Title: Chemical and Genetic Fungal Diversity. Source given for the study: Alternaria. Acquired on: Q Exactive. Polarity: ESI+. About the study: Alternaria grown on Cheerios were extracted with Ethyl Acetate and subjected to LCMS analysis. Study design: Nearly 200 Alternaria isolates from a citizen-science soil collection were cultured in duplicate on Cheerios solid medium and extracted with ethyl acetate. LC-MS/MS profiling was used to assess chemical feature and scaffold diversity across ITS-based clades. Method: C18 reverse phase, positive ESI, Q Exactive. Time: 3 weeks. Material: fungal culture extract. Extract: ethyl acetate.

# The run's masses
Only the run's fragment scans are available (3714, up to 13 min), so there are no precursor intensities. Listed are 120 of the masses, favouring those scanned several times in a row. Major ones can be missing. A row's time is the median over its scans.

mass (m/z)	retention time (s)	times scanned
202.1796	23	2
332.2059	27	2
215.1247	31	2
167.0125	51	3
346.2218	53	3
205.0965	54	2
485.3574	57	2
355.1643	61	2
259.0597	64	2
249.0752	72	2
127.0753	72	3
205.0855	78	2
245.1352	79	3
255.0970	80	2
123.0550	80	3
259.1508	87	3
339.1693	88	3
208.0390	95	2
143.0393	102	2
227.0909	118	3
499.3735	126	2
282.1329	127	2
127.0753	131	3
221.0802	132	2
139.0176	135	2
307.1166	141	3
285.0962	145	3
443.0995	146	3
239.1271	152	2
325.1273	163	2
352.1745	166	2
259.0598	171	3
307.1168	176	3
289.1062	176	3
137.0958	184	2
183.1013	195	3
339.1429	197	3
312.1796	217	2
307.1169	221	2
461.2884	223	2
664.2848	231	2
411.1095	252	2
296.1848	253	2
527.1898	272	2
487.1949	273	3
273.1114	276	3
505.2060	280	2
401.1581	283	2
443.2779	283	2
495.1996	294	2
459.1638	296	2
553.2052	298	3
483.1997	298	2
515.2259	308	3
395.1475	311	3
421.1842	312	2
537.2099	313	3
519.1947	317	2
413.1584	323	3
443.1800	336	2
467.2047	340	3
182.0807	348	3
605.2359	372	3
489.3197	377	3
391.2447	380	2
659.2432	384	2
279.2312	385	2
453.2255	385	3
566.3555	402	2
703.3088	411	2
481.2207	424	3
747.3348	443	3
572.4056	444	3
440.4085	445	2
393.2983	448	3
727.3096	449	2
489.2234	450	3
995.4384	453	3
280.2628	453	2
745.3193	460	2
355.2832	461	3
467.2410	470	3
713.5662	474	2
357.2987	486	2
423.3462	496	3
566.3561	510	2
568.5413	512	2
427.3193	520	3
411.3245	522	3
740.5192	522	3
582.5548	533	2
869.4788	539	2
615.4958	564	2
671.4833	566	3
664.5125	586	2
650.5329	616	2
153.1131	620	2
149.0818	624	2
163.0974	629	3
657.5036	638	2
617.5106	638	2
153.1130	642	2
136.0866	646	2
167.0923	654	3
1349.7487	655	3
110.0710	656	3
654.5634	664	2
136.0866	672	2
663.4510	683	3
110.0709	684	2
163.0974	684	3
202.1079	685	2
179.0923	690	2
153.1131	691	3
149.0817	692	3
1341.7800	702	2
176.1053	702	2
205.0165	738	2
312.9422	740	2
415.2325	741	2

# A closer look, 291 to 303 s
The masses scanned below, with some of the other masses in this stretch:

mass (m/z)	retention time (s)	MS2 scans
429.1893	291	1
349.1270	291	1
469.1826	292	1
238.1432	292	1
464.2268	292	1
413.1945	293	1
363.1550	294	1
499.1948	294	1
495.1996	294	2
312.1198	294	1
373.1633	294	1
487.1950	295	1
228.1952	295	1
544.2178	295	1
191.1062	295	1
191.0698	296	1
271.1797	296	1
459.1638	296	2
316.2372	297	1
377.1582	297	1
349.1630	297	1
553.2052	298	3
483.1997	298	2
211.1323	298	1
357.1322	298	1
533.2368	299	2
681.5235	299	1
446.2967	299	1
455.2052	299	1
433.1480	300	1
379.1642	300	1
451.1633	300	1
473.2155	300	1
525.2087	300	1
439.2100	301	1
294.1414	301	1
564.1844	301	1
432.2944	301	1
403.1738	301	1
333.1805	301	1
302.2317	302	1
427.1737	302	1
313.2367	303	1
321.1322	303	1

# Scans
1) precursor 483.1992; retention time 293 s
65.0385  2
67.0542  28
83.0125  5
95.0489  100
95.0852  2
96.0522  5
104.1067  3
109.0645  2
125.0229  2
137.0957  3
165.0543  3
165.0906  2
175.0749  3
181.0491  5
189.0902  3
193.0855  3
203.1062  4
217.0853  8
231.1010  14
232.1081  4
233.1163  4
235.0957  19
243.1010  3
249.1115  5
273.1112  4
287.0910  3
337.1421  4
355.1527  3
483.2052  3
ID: Fragment formulas: 235.0957 C13H15O4+, 231.1010 C14H15O3+, 95.0489 C6H7O+, 67.0542 C5H7+. C27H31O8+; most likely C27H30O8 as [M+H]+. No structure assigned. Confidence 0.90.
Possible structures for C27H30O8 [M+H]+ (probability): C=CC=CC(=O)C1C(C2(C)OC(=O)C(C)=C2O)C2C(=C(O)C=CC=CC)C(=O)C1(C)C(=O)C2(C)O: 14%; Demethylbisorbibutenolide, CC=CC=CC(=O)C1C2C(=O)C(=C(O)C=CC=CC)C(C1C1(C)OC(=O)C(C)=C1O)C(C)(O)C2=O: 8%; CC=CC=CC(=O)C1=C(O)C2(C)C(=O)C(C)(O)C1C(C1OC(=O)C(C)=C1O)C2C(=O)C=CC=CC (in silico): 6%; not listed: 72%

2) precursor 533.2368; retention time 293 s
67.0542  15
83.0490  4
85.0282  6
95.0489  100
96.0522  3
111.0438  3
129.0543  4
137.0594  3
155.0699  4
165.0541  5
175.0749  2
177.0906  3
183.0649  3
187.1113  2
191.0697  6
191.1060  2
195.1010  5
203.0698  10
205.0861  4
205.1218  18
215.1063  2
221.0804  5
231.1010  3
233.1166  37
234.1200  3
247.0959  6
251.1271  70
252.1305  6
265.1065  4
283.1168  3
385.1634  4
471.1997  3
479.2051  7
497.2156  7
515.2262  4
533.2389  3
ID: Assigned product ions: 251.1271 C14H19O4+, 233.1166 C14H17O3+, 95.0489 C6H7O+. Composition C28H37O10+; not identified further. Confidence 1.00.

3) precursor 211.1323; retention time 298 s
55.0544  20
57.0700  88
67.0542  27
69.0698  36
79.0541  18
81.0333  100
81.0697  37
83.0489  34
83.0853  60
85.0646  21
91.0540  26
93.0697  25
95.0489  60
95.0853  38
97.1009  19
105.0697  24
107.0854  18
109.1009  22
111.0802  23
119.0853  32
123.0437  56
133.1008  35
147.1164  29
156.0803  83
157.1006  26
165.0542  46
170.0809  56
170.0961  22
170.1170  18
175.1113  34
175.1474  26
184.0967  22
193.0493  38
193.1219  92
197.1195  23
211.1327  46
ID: Fragment formulas: 193.1219 C12H17O2+, 123.0437 C7H7O2+, 95.0489 C6H7O+, 83.0853 C6H11+, 81.0333 C5H5O+, 57.0700 C4H9+. Composition C12H19O3+; not identified further. Confidence 1.00.

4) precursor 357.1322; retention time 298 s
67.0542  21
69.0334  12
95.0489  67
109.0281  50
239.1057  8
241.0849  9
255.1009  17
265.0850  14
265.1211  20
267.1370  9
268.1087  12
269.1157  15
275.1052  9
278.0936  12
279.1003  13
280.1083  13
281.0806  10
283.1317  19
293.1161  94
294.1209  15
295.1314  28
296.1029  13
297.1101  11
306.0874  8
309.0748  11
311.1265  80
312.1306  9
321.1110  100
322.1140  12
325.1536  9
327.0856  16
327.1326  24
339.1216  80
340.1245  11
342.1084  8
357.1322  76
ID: Fragments: 339.1216 C20H19O5+, 321.1110 C20H17O4+, 293.1161 C19H17O3+. Composition C20H21O6+; not identified further. Confidence 1.00.

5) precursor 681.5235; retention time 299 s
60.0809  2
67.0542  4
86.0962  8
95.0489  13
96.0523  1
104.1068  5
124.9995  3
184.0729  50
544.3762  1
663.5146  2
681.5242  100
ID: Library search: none. Formula: undetermined. Small ions: 104.1068 C5H14NO+, 95.0489 C6H7O+, 86.0962 C5H12N+, 67.0542 C5H7+.

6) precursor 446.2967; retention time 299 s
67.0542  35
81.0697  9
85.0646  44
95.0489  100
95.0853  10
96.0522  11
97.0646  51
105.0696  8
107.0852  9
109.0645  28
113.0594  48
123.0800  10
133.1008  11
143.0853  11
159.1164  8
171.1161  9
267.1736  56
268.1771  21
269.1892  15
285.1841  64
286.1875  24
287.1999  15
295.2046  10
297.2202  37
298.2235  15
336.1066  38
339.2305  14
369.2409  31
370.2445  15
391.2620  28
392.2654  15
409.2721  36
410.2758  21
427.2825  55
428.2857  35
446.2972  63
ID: C27H41O5+; most likely C27H40O5 as [M+H]+. No structure assigned. The selected precursor is its M+1 isotope peak. Confidence 0.78.

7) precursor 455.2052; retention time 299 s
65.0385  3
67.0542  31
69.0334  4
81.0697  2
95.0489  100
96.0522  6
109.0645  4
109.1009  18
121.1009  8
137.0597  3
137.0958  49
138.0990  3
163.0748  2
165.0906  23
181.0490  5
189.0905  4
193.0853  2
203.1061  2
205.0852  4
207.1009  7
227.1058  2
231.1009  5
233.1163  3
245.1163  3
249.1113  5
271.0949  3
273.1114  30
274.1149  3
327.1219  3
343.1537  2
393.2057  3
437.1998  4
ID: Fragments: 137.0958 C9H13O+, 95.0489 C6H7O+. Ion formula probably C26H31O7+. Confidence 0.82.

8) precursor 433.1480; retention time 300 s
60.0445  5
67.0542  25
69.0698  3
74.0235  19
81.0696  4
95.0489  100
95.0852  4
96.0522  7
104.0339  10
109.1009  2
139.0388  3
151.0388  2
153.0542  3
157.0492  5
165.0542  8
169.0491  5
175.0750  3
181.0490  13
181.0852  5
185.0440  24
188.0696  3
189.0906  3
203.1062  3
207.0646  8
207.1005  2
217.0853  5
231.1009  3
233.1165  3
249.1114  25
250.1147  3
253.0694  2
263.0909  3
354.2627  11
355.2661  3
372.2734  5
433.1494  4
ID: Fragment formulas: 249.1114 C14H17O4+, 185.0440 C8H9O5+, 181.0490 C9H9O4+, 165.0542 C9H9O3+, 95.0489 C6H7O+, 67.0542 C5H7+. Ion formula probably C22H25O9+. Confidence 0.83.

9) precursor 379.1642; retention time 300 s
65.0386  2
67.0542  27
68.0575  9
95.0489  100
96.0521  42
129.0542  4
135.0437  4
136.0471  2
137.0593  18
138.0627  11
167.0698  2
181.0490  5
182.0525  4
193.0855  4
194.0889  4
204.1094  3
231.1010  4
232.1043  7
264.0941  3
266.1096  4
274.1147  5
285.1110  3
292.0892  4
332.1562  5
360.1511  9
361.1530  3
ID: Assigned ions: 181.0490 C9H9O4+, 137.0593 C8H9O2+, 95.0489 C6H7O+, 67.0542 C5H7+. C22H23N2O4+; most likely C22H22N2O4 as [M+H]+. No structure assigned. Confidence 0.83.

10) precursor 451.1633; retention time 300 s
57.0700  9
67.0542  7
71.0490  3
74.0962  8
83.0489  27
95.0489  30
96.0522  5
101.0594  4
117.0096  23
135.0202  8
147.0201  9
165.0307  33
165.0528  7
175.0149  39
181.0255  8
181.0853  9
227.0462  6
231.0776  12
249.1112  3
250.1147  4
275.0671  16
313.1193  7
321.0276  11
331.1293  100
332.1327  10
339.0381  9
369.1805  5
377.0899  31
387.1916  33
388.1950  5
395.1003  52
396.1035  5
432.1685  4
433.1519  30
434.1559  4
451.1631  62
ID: Fragments: 395.1003 C15H25O8P2+, 175.0149 C6H8O4P+, 165.0307 C5H10O4P+. Ion formula probably C19H33O8P2+. Confidence 0.61.

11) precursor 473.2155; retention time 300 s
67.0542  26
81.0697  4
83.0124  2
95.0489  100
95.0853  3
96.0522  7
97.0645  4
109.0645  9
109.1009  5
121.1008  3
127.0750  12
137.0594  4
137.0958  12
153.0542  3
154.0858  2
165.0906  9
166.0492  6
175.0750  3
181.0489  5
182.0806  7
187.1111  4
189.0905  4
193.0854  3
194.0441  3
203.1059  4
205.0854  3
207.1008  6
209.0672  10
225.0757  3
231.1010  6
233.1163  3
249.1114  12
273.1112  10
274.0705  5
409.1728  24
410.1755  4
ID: Peaks explained: 249.1114 C14H17O4+, 95.0489 C6H7O+, 67.0542 C5H7+. Ion formula probably C26H33O8+. Confidence 0.78.

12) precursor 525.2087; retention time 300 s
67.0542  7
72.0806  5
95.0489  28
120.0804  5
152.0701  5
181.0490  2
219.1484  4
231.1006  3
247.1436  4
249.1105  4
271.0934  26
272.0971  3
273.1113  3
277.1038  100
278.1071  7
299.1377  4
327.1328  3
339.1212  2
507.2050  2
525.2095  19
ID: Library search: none. Formula: undetermined. Small ions: 152.0701 C8H10NO2+, 95.0489 C6H7O+, 72.0806 C4H10N+, 67.0542 C5H7+.

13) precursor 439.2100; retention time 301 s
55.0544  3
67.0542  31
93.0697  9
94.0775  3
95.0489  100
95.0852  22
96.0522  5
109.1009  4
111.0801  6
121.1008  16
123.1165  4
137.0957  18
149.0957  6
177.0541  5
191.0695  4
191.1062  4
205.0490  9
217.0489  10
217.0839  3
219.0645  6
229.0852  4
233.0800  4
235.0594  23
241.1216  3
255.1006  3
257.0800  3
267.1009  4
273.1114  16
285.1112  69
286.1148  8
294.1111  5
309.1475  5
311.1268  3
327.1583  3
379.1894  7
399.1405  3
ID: Fragment formulas: 285.1112 C17H17O4+, 235.0594 C12H11O5+, 95.0489 C6H7O+, 67.0542 C5H7+. Ion formula probably C26H31O6+. Confidence 0.84.
Possible structures for C26H30O6 [M+H]+ (probability): COc1ccc(-c2cccc3c2CCC3=O)c(OC(C(C)C)C2(C(=O)O)CCC2)c1OC: 19%; CCCC(Oc1c(-c2ccc3c(c2)CCC3=O)ccc(OC)c1OC)C1(C(=O)O)CCC1: 7%; CCCCC1CC1(COc1c(-c2cccc3c2CCC3=O)ccc(OC)c1OC)C(=O)O: 6%; COc1ccc(-c2ccc3c(c2)CCC3=O)c(OC(CC(C)C)C2(C(=O)O)CC2)c1OC: 6%; COc1ccc(-c2cccc3c2CCC3=O)c(OCC2(C(=O)O)CCC2C(C)C)c1OC: 4%; not listed: 58%

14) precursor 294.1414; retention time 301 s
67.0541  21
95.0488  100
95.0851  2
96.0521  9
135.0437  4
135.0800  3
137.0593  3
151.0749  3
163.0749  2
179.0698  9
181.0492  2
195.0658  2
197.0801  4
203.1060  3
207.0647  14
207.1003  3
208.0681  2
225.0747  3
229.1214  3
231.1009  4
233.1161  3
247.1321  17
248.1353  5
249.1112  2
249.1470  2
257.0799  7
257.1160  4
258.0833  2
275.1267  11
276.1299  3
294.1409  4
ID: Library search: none. Tentative formulas, best first: C12H21N3NaO4+, score 0.11. Small ions: 95.0488 C6H7O+, 67.0541 C5H7+.

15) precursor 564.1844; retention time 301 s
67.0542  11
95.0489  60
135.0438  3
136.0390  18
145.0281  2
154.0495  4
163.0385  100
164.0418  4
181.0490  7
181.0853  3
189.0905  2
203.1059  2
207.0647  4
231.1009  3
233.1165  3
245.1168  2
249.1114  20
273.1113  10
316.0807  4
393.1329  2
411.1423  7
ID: Peaks explained: 163.0385 C9H7O3+, 95.0489 C6H7O+. C30H30NO10+; most likely C30H29NO10 as [M+H]+. No structure assigned. Confidence 0.79.

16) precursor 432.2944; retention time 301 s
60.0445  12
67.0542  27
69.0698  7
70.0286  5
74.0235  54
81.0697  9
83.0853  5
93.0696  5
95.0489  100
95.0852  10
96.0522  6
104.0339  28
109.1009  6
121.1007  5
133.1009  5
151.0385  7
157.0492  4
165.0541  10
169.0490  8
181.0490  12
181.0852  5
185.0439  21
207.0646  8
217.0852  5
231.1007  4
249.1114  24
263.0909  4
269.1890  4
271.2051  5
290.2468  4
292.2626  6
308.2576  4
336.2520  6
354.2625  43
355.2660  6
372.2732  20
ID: C22H42NO7+; most likely C22H41NO7 as [M+H]+. No structure assigned. A better scan would help confirm this. Confidence 0.90.

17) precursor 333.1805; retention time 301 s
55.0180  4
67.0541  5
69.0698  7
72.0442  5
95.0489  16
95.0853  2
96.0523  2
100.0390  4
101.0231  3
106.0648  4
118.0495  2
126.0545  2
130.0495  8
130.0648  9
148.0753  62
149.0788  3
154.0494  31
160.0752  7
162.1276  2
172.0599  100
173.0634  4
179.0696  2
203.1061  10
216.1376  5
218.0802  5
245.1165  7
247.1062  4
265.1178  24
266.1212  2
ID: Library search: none. Tentative formulas, best first: C18H25N2O4+, score 0.45. Losses from the precursor: C5H8 to 265.1178. Small ions: 154.0494 C7H8NO3+, 130.0648 C9H8N+, 130.0495 C5H8NO3+, 95.0489 C6H7O+, 69.0698 C5H9+.

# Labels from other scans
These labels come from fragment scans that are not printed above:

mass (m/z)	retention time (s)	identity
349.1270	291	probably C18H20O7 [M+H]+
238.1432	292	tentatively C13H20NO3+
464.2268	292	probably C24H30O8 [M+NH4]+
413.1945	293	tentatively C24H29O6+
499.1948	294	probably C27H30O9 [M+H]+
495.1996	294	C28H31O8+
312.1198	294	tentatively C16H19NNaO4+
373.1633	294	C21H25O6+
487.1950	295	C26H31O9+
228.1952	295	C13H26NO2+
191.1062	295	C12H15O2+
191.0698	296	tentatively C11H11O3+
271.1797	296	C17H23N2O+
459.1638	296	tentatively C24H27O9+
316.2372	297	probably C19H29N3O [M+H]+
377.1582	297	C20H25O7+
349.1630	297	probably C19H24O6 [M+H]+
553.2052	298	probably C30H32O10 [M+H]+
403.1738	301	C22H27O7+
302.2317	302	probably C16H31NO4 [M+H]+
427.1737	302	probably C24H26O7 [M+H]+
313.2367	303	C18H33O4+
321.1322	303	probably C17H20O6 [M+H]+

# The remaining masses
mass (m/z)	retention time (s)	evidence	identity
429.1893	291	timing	probably [M+H-H2O]+ of the molecule that gives 464.2268 (C24H30O8)
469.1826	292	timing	probably [M+Na]+ of the molecule that gives 464.2268 (C24H30O8)
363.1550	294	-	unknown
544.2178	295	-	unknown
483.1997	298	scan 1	probably C27H30O8 [M+H]+
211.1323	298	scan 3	C12H19O3+
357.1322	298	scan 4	C20H21O6+
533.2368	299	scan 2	C28H37O10+
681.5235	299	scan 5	unknown
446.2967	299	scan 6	perhaps an isotope peak of C27H41O5+
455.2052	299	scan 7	tentatively C26H31O7+
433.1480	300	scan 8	tentatively C22H25O9+
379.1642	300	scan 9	probably C22H22N2O4 [M+H]+
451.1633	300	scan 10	tentatively C19H33O8P2+
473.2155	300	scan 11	tentatively C26H33O8+
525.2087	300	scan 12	unknown
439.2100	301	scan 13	tentatively C26H31O6+
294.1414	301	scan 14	unknown
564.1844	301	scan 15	probably C30H29NO10 [M+H]+
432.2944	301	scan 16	probably C22H41NO7 [M+H]+
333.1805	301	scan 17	unknown

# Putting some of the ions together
- At 292 s, 3 masses probably come from one molecule, C24H30O8: 464.2268 [M+NH4]+, 469.1826 [M+Na]+ and 429.1893 [M+H-H2O]+.